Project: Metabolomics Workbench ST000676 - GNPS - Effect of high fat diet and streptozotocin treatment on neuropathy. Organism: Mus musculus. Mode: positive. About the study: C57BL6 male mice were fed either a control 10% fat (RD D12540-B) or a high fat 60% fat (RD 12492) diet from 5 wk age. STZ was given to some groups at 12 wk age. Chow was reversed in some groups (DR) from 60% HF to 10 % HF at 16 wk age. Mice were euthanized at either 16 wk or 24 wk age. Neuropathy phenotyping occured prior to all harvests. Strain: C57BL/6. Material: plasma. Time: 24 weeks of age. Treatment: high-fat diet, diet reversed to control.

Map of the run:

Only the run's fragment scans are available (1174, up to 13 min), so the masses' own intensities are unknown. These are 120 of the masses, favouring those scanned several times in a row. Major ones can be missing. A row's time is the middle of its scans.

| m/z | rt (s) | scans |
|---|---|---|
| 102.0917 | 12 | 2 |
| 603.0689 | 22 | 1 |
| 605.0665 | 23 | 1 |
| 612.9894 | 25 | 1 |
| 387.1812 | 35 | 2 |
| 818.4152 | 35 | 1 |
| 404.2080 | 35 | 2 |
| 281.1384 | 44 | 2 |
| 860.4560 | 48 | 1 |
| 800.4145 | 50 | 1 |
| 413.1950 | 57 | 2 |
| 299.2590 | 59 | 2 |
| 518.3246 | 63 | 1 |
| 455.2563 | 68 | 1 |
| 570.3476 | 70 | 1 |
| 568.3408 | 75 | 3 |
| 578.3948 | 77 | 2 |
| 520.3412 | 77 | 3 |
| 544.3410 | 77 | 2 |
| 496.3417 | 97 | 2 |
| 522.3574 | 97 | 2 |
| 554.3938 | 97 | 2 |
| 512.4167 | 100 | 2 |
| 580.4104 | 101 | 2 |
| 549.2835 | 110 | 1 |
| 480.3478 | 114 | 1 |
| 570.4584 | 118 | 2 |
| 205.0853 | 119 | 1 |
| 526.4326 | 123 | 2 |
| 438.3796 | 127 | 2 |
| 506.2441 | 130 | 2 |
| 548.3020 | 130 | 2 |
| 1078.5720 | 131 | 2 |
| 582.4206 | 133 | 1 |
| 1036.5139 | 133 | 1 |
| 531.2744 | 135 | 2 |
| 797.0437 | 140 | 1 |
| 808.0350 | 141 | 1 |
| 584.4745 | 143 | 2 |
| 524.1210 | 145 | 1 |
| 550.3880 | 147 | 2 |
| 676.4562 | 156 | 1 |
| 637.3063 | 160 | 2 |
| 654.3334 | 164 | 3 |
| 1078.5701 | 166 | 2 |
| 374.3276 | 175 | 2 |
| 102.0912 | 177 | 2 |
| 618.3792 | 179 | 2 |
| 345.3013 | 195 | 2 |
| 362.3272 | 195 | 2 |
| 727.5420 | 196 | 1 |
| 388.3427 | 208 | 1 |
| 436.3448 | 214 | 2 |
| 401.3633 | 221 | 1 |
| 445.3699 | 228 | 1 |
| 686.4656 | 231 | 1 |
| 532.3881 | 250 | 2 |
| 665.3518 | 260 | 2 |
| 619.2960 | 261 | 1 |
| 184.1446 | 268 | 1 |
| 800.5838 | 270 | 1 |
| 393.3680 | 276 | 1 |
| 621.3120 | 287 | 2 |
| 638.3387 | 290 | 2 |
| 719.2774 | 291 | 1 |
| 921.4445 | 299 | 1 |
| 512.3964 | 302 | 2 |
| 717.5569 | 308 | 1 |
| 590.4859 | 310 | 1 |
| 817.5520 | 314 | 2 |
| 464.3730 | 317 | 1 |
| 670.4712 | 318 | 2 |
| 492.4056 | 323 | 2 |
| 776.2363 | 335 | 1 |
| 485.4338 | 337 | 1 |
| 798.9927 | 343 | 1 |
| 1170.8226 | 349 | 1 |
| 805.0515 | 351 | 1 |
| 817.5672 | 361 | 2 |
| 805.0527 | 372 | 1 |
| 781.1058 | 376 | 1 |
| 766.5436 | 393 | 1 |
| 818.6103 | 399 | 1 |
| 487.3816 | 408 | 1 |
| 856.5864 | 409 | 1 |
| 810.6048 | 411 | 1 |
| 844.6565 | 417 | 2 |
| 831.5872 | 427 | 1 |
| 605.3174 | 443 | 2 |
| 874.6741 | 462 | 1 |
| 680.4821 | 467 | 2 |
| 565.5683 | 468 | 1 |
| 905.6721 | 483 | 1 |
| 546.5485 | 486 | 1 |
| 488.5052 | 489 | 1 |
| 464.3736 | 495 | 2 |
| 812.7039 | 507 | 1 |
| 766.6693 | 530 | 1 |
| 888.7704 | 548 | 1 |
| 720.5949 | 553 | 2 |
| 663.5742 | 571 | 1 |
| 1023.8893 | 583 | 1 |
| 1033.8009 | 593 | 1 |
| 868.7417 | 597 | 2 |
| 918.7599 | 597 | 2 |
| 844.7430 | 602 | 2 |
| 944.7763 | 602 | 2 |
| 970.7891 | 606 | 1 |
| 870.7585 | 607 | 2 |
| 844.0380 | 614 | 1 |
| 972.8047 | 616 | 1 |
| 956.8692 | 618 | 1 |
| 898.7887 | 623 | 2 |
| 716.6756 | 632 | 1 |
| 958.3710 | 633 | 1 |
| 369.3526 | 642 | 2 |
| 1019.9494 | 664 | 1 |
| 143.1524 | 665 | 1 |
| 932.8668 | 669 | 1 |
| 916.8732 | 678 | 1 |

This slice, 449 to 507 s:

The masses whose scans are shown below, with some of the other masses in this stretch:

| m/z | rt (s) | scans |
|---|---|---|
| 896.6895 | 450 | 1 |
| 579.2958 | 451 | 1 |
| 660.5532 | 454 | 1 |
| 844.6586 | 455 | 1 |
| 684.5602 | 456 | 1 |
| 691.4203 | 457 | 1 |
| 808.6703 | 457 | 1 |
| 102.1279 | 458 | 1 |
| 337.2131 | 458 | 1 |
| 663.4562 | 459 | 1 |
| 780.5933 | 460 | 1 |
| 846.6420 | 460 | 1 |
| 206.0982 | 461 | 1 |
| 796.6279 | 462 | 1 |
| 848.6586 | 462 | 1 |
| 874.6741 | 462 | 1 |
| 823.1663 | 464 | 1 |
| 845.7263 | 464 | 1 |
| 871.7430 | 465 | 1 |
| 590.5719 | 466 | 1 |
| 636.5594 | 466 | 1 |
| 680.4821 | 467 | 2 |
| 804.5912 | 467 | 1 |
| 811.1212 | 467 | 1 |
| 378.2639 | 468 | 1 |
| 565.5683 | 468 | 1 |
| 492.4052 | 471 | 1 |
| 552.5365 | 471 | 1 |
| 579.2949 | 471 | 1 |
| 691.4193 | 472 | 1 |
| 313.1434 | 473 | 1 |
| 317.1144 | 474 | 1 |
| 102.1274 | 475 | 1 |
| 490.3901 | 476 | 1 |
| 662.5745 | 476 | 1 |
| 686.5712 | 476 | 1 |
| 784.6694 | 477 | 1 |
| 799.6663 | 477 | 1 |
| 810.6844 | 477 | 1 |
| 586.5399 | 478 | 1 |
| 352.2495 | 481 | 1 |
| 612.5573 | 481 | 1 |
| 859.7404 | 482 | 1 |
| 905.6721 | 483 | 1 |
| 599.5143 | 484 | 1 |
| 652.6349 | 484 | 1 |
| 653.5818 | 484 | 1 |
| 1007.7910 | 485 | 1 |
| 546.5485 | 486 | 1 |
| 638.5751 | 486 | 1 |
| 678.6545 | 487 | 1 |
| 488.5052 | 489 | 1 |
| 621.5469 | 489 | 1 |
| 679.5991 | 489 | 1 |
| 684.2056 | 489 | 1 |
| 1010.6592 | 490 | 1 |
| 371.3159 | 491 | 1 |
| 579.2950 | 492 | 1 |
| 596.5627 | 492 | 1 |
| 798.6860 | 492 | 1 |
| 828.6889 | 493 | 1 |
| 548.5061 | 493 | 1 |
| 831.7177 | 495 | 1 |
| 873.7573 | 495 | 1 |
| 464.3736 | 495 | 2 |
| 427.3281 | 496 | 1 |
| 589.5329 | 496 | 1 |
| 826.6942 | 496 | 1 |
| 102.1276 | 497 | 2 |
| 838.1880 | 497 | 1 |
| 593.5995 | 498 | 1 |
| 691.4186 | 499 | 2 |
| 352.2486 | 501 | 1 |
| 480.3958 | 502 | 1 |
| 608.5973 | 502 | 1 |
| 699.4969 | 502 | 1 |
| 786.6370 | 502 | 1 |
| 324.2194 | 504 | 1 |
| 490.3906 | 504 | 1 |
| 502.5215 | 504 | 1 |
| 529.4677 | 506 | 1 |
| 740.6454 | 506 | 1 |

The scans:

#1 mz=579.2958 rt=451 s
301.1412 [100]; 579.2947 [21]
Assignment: Tentative composition C32H44NaO8+. This scan alone may not settle the call.

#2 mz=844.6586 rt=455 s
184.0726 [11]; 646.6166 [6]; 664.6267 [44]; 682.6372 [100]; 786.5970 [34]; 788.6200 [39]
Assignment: Tentative composition C49H92NNaO6P+. Another ion of the same compound would help confirm this.

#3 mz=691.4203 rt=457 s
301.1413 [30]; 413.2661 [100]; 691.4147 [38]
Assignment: Tentative composition C40H60NaO8+. This scan alone may not settle the call.

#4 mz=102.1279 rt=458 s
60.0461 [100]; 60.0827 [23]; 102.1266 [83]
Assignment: Tentative composition C6H16N+. Much of the strong signal is not assigned to this ion.

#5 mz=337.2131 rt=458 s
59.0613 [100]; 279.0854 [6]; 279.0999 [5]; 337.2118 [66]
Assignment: Tentative composition C18H29N2O4+.
Assigned peaks:
59.0613 = C2H7N2+
337.2118 = precursor
Structure candidates for C18H28N2O4 [M+H]+, most likely first:
Acebutolol, CCCC(=O)Nc1ccc(OCC(O)CNC(C)C)c(C(C)=O)c1: 27%
something else: 73%

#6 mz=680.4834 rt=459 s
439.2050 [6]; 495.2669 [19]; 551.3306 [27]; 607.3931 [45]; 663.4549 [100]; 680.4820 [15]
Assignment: [M+NH4]+ of C42H63O4P; best candidate, uncertain: Tris(2,4-di-tert-butylphenyl)phosphate, CC(C)(C)c1ccc(OP(=O)(Oc2ccc(C(C)(C)C)cc2C(C)(C)C)Oc2ccc(C(C)(C)C)cc2C(C)(C)C)c(C(C)(C)C)c1. Likely class: Organic phosphoric acids and derivatives.
Assigned peaks:
439.2050 = C26H32O4P+
495.2669 = C30H40O4P+
551.3306 = C34H48O4P+
607.3931 = C38H56O4P+ (C4H11N lost)
663.4549 = C42H64O4P+ (NH3 lost)
680.4820 = precursor
Structure candidates for C42H63O4P [M+NH4]+, most likely first:
Tris(2,4-di-tert-butylphenyl)phosphate, CC(C)(C)c1ccc(OP(=O)(Oc2ccc(C(C)(C)C)cc2C(C)(C)C)Oc2ccc(C(C)(C)C)cc2C(C)(C)C)c(C(C)(C)C)c1: 61%
tris(3,5-ditert-butylphenyl) phosphate, CC(C)(C)c1cc(OP(=O)(Oc2cc(C(C)(C)C)cc(C(C)(C)C)c2)Oc2cc(C(C)(C)C)cc(C(C)(C)C)c2)cc(C(C)(C)C)c1: 4%
something else: 35%

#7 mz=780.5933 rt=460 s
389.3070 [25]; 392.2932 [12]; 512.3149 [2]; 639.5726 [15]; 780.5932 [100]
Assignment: A weak lead: PE O-40:5, C45H82NO7P, [M+H]+.
Assigned peaks:
512.3149 = C27H47NO6P+
639.5726 = C43H75O3+
780.5932 = precursor

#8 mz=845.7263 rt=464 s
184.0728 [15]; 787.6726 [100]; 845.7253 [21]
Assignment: Probably HexCer 42:1;O3, C48H93NO9, as [M+NH4]+. This scan alone may not settle the call.
Assigned peaks:
787.6726 = C45H91N2O8+ (C3H6O lost)
845.7253 = precursor

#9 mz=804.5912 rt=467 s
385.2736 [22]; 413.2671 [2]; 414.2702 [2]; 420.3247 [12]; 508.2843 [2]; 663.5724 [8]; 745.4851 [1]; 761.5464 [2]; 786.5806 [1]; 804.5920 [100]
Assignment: Probably PE O-42:7, C47H82NO7P, as [M+H]+.
Assigned peaks:
508.2843 = C27H43NO6P+
663.5724 = C45H75O3+
761.5464 = C45H78O7P+ (C2H5N lost)
786.5806 = C47H81NO6P+ (H2O lost)
804.5920 = precursor

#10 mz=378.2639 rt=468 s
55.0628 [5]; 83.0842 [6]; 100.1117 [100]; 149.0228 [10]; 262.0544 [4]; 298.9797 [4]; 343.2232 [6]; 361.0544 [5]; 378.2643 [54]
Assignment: Likely formula C22H35NO4 ([M+H]+, ion C22H36NO4+). Likely class: Benzene and substituted derivatives. This scan alone may not settle the call.
Assigned peaks:
83.0842 = C6H11+
100.1117 = C6H14N+
149.0228 = C8H5O3+
378.2643 = precursor
Structure candidates for C22H35NO4 [M+H]+, most likely first:
CCCCCCCCOC(=O)c1ccccc1C(=O)OCCN(CC)CC: 13%
something else: 87%

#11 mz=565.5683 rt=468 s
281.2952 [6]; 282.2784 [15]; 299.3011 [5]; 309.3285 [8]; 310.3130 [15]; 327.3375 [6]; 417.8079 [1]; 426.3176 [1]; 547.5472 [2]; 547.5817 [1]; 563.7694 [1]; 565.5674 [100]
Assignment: Tentative composition C36H73N2O2+. This spectrum alone may not be enough to confirm it.

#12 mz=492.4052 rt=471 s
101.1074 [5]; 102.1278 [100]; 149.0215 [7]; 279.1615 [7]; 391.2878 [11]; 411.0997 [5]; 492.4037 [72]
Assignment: Tentative composition C30H54NO4+. This scan alone may not settle the call.

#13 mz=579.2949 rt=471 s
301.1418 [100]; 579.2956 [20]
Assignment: Composition C32H44NaO8+; not identified further. This scan alone may not settle the call.

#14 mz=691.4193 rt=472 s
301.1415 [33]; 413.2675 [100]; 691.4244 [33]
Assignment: Tentative composition C40H60NaO8+. This scan alone may not settle the call.

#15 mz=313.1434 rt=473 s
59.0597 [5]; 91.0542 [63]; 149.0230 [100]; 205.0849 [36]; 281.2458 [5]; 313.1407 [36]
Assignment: Likely Benzyl butyl phthalate, CCCCOC(=O)c1ccccc1C(=O)OCc1ccccc1 or a close isomer (C19H20O4, [M+H]+).
Assigned peaks:
91.0542 = C7H7+
149.0230 = C8H5O3+
205.0849 = C12H13O3+
313.1407 = precursor

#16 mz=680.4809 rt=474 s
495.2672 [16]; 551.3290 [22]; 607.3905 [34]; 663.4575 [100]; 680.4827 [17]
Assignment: [M+NH4]+ of C42H63O4P; best candidate, uncertain: Tris(2,4-di-tert-butylphenyl)phosphate, CC(C)(C)c1ccc(OP(=O)(Oc2ccc(C(C)(C)C)cc2C(C)(C)C)Oc2ccc(C(C)(C)C)cc2C(C)(C)C)c(C(C)(C)C)c1. Likely class: Organic phosphoric acids and derivatives.
Assigned peaks:
495.2672 = C30H40O4P+
551.3290 = C34H48O4P+
607.3905 = C38H56O4P+ (C4H11N lost)
663.4575 = C42H64O4P+ (NH3 lost)
680.4827 = precursor
Structure candidates for C42H63O4P [M+NH4]+, most likely first:
Tris(2,4-di-tert-butylphenyl)phosphate, CC(C)(C)c1ccc(OP(=O)(Oc2ccc(C(C)(C)C)cc2C(C)(C)C)Oc2ccc(C(C)(C)C)cc2C(C)(C)C)c(C(C)(C)C)c1: 61%
tris(3,5-ditert-butylphenyl) phosphate, CC(C)(C)c1cc(OP(=O)(Oc2cc(C(C)(C)C)cc(C(C)(C)C)c2)Oc2cc(C(C)(C)C)cc(C(C)(C)C)c2)cc(C(C)(C)C)c1: 4%
something else: 35%

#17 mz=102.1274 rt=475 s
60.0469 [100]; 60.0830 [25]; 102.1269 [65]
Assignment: Tentative composition C6H16N+.

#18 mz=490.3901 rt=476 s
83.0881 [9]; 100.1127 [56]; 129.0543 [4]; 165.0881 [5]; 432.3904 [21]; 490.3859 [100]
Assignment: Likely formula C30H51NO4 ([M+H]+, ion C30H52NO4+). This scan alone may not settle the call.
Assigned peaks:
100.1127 = C6H14N+
129.0543 = C6H9O3+
490.3859 = precursor

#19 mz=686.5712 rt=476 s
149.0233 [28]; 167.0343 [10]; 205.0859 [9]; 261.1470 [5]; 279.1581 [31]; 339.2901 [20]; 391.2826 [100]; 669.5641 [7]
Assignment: Tentative composition C43H76NO5+.
Assigned peaks:
149.0233 = C8H5O3+
167.0343 = C8H7O4+
205.0859 = C12H13O3+
261.1470 = C16H21O3+
279.1581 = C16H23O4+
339.2901 = C21H39O3+
391.2826 = C24H39O4+

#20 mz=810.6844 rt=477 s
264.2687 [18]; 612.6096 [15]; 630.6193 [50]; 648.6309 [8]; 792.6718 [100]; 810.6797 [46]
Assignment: A weak lead: HexCer 42:2;O2, C48H91NO8, [M+H]+.
Assigned peaks:
264.2687 = C18H34N+
612.6096 = C42H78NO+
630.6193 = C42H80NO2+
648.6309 = C42H82NO3+
792.6718 = C48H90NO7+ (H2O lost)
810.6797 = precursor

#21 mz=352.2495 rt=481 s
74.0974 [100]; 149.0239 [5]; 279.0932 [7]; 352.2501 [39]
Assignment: Composition C20H34NO4+; not identified further. This scan alone may not settle the call.
Assigned peaks:
74.0974 = C4H12N+
149.0239 = C8H5O3+
352.2501 = precursor

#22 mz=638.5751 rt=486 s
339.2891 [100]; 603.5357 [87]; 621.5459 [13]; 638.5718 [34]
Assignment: Lipid: DG 18:1_18:1 (C39H72O5, [M+NH4]+).
Assigned peaks:
339.2891 = C21H39O3+
603.5357 = C39H71O4+ (H2O + NH3 lost)
621.5459 = C39H73O5+ (NH3 lost)
638.5718 = precursor

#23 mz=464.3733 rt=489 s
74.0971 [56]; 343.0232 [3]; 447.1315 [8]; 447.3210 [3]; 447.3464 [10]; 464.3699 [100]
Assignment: Tentative composition C28H50NO4+.
Assigned peaks:
74.0971 = C4H12N+
447.3464 = C28H47O4+ (NH3 lost)
464.3699 = precursor

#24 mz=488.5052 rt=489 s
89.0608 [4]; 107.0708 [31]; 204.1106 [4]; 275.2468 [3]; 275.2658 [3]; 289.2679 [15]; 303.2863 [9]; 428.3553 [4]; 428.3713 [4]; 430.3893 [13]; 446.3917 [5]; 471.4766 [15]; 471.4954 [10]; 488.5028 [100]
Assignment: Neutral losses: NH3 to 471.4766. Small ions: 107.0708 C4H11O3+, 89.0608 C4H9O2+.

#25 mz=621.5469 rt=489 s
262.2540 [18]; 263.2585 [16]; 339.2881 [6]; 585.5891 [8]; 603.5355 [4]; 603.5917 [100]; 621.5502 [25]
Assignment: Comes out with scan 22, and together they fit one molecule, C39H72O5, as [M+NH4]+ there and [M+H]+ here. So this ion is probably C39H73O5+.

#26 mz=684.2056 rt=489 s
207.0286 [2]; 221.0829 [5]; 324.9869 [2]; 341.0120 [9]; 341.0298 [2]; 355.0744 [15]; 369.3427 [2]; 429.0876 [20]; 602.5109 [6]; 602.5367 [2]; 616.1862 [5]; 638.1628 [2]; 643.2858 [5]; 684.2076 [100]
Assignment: Likely siloxane background ion.

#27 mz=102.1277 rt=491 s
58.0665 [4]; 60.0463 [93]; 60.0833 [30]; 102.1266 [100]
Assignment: Tentative composition C6H16N+.

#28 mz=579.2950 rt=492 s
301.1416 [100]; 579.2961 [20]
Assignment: Tentative composition C32H44NaO8+. This scan alone may not settle the call.

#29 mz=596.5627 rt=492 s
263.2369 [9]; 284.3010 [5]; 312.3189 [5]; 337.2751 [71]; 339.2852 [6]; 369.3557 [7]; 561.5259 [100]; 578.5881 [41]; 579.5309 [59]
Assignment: Likely formula C37H70O4 ([M+NH4]+, ion C37H74NO4+). Likely class: Glycerolipids. This scan alone may not settle the call.
Assigned peaks:
263.2369 = C18H31O+
561.5259 = C37H69O3+ (H2O + NH3 lost)
579.5309 = C37H71O4+ (NH3 lost)

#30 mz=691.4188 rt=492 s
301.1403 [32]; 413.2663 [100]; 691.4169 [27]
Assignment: Tentative composition C40H60NaO8+. This scan alone may not settle the call.
Assigned peaks:
301.1403 = C16H22NaO4+
691.4169 = precursor

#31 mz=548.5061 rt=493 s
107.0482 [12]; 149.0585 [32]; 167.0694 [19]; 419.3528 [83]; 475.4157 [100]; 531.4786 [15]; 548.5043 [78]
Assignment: Likely Irganox 1076, CCCCCCCCCCCCCCCCCCOC(=O)CCc1cc(C(C)(C)C)c(O)c(C(C)(C)C)c1 or a close isomer (C35H62O3, [M+NH4]+). Likely class: Fatty Acyls.
Assigned peaks:
107.0482 = C7H7O+
149.0585 = C9H9O2+
167.0694 = C9H11O3+
419.3528 = C27H47O3+
475.4157 = C31H55O3+ (C4H11N lost)
531.4786 = C35H63O3+ (NH3 lost)
548.5043 = precursor

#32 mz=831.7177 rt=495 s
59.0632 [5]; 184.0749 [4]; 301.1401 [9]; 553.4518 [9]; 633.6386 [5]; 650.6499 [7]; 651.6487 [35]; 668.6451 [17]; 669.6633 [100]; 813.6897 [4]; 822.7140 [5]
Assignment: Neutral losses: C6H10O5 to 669.6633, C6H12O6 to 651.6487.

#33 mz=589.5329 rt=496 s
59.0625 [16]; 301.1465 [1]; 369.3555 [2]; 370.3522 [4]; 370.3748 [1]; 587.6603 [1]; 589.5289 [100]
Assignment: Composition C37H69N2O3+; not identified further. Another ion of the same compound would help confirm this.

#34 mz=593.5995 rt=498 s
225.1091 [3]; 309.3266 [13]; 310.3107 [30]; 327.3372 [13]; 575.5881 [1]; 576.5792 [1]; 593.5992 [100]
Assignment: Likely CCCCCCCCCCCCCCCCCC(=O)NCCNC(=O)CCCCCCCCCCCCCCCCC or a close isomer (C38H76N2O2, [M+H]+). Likely class: Fatty Acyls.
Assigned peaks:
309.3266 = C20H41N2+
310.3107 = C20H40NO+
327.3372 = C20H43N2O+
575.5881 = C38H75N2O+ (H2O lost)
593.5992 = precursor

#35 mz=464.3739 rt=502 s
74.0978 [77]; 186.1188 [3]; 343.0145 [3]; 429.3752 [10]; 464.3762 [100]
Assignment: Tentative composition C28H50NO4+. This scan alone may not settle the call.

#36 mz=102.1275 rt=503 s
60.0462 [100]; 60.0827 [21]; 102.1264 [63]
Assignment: Tentative composition C6H16N+.

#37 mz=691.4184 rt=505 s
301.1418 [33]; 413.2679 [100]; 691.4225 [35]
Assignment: Tentative composition C40H60NaO8+.

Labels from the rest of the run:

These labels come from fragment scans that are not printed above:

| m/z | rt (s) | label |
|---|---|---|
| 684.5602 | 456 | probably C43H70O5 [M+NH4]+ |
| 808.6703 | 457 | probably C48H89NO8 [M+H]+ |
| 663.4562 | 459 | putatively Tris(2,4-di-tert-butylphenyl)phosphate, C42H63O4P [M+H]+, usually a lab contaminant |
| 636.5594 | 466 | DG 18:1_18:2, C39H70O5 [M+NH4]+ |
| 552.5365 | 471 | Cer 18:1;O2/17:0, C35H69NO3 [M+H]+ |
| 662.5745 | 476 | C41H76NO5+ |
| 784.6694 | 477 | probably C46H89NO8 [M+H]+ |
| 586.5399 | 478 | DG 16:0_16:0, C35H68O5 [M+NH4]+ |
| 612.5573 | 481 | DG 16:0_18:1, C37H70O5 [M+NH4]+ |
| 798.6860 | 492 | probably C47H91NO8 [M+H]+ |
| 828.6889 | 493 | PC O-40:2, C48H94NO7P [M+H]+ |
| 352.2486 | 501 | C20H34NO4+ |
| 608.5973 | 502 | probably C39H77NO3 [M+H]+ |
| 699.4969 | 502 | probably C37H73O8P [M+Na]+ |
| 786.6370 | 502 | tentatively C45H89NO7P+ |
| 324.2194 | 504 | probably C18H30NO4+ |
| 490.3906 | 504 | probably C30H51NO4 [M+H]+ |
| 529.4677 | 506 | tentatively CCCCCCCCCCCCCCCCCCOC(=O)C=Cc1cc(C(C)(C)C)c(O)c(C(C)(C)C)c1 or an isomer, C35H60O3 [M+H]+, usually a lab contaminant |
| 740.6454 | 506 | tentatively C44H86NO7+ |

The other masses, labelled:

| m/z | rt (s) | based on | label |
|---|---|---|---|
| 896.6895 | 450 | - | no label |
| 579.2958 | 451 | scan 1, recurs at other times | tentatively C32H44NaO8+ (perhaps background, or a peak's tail) |
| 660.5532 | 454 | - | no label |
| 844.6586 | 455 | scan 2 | tentatively C49H92NNaO6P+ |
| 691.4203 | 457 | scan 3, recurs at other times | tentatively C40H60NaO8+ (perhaps background, or a peak's tail) |
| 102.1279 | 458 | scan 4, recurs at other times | tentatively C6H16N+ (the spectrum may be mixed) (perhaps background, or a peak's tail) |
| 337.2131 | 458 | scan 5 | tentatively C18H29N2O4+ |
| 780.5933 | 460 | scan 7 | tentatively PE O-40:5, C45H82NO7P [M+H]+ |
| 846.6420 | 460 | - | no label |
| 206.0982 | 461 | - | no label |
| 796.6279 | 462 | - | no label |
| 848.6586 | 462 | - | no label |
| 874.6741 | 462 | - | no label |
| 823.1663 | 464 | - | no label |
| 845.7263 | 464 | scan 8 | likely HexCer 42:1;O3, C48H93NO9 [M+NH4]+ |
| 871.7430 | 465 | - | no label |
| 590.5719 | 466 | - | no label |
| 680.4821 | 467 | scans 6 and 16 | tentatively Tris(2,4-di-tert-butylphenyl)phosphate, C42H63O4P [M+NH4]+, usually a lab contaminant |
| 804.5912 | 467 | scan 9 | likely PE O-42:7, C47H82NO7P [M+H]+ |
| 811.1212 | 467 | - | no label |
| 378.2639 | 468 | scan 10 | probably C22H35NO4 [M+H]+ |
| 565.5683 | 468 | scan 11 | tentatively C36H73N2O2+ |
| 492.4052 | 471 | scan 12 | tentatively C30H54NO4+ |
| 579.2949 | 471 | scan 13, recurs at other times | probably C32H44NaO8+ (perhaps background, or a peak's tail) |
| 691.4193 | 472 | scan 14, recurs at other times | tentatively C40H60NaO8+ (perhaps background, or a peak's tail) |
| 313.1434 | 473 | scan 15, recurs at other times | likely Benzyl butyl phthalate or an isomer, C19H20O4 [M+H]+, usually a lab contaminant (perhaps background, or a peak's tail) |
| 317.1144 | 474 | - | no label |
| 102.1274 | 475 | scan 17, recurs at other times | tentatively C6H16N+ (perhaps background, or a peak's tail) |
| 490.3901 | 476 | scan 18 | probably C30H51NO4 [M+H]+ |
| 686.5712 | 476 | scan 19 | tentatively C43H76NO5+ |
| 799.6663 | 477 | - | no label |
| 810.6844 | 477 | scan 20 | tentatively HexCer 42:2;O2, C48H91NO8 [M+H]+ |
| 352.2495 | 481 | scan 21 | probably C20H34NO4+ |
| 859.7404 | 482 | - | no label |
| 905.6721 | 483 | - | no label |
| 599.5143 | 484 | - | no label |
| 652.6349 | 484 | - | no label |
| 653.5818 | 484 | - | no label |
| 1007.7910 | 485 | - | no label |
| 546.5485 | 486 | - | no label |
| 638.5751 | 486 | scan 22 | DG 18:1_18:1, C39H72O5 [M+NH4]+ |
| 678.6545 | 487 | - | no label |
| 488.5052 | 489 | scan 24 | no label |
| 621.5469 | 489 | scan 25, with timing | probably [M+H]+ of the molecule that gives 638.5751 (DG 18:1_18:1) |
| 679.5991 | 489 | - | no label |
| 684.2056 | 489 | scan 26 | probably a siloxane background ion |
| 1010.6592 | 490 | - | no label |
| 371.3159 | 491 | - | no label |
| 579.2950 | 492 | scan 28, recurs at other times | tentatively C32H44NaO8+ (perhaps background, or a peak's tail) |
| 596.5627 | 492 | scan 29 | probably C37H70O4 [M+NH4]+ |
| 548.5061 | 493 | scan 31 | likely Irganox 1076 or an isomer, C35H62O3 [M+NH4]+, usually a lab contaminant |
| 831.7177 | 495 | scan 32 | no label |
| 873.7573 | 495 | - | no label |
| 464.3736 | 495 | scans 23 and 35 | tentatively C28H50NO4+ |
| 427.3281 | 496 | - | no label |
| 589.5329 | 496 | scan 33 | probably C37H69N2O3+ |
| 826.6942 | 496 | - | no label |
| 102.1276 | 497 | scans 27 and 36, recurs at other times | tentatively C6H16N+ (perhaps background, or a peak's tail) |
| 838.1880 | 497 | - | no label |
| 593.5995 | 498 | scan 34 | likely CCCCCCCCCCCCCCCCCC(=O)NCCNC(=O)CCCCCCCCCCCCCCCCC or an isomer, C38H76N2O2 [M+H]+, usually a lab contaminant |
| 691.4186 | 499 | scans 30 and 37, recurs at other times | tentatively C40H60NaO8+ (perhaps background, or a peak's tail) |
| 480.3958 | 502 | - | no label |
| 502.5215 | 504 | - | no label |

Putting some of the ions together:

- At 486 s, 2 masses probably come from one molecule, DG 18:1_18:1 (C39H72O5): 638.5751 [M+NH4]+ and 621.5469 [M+H]+.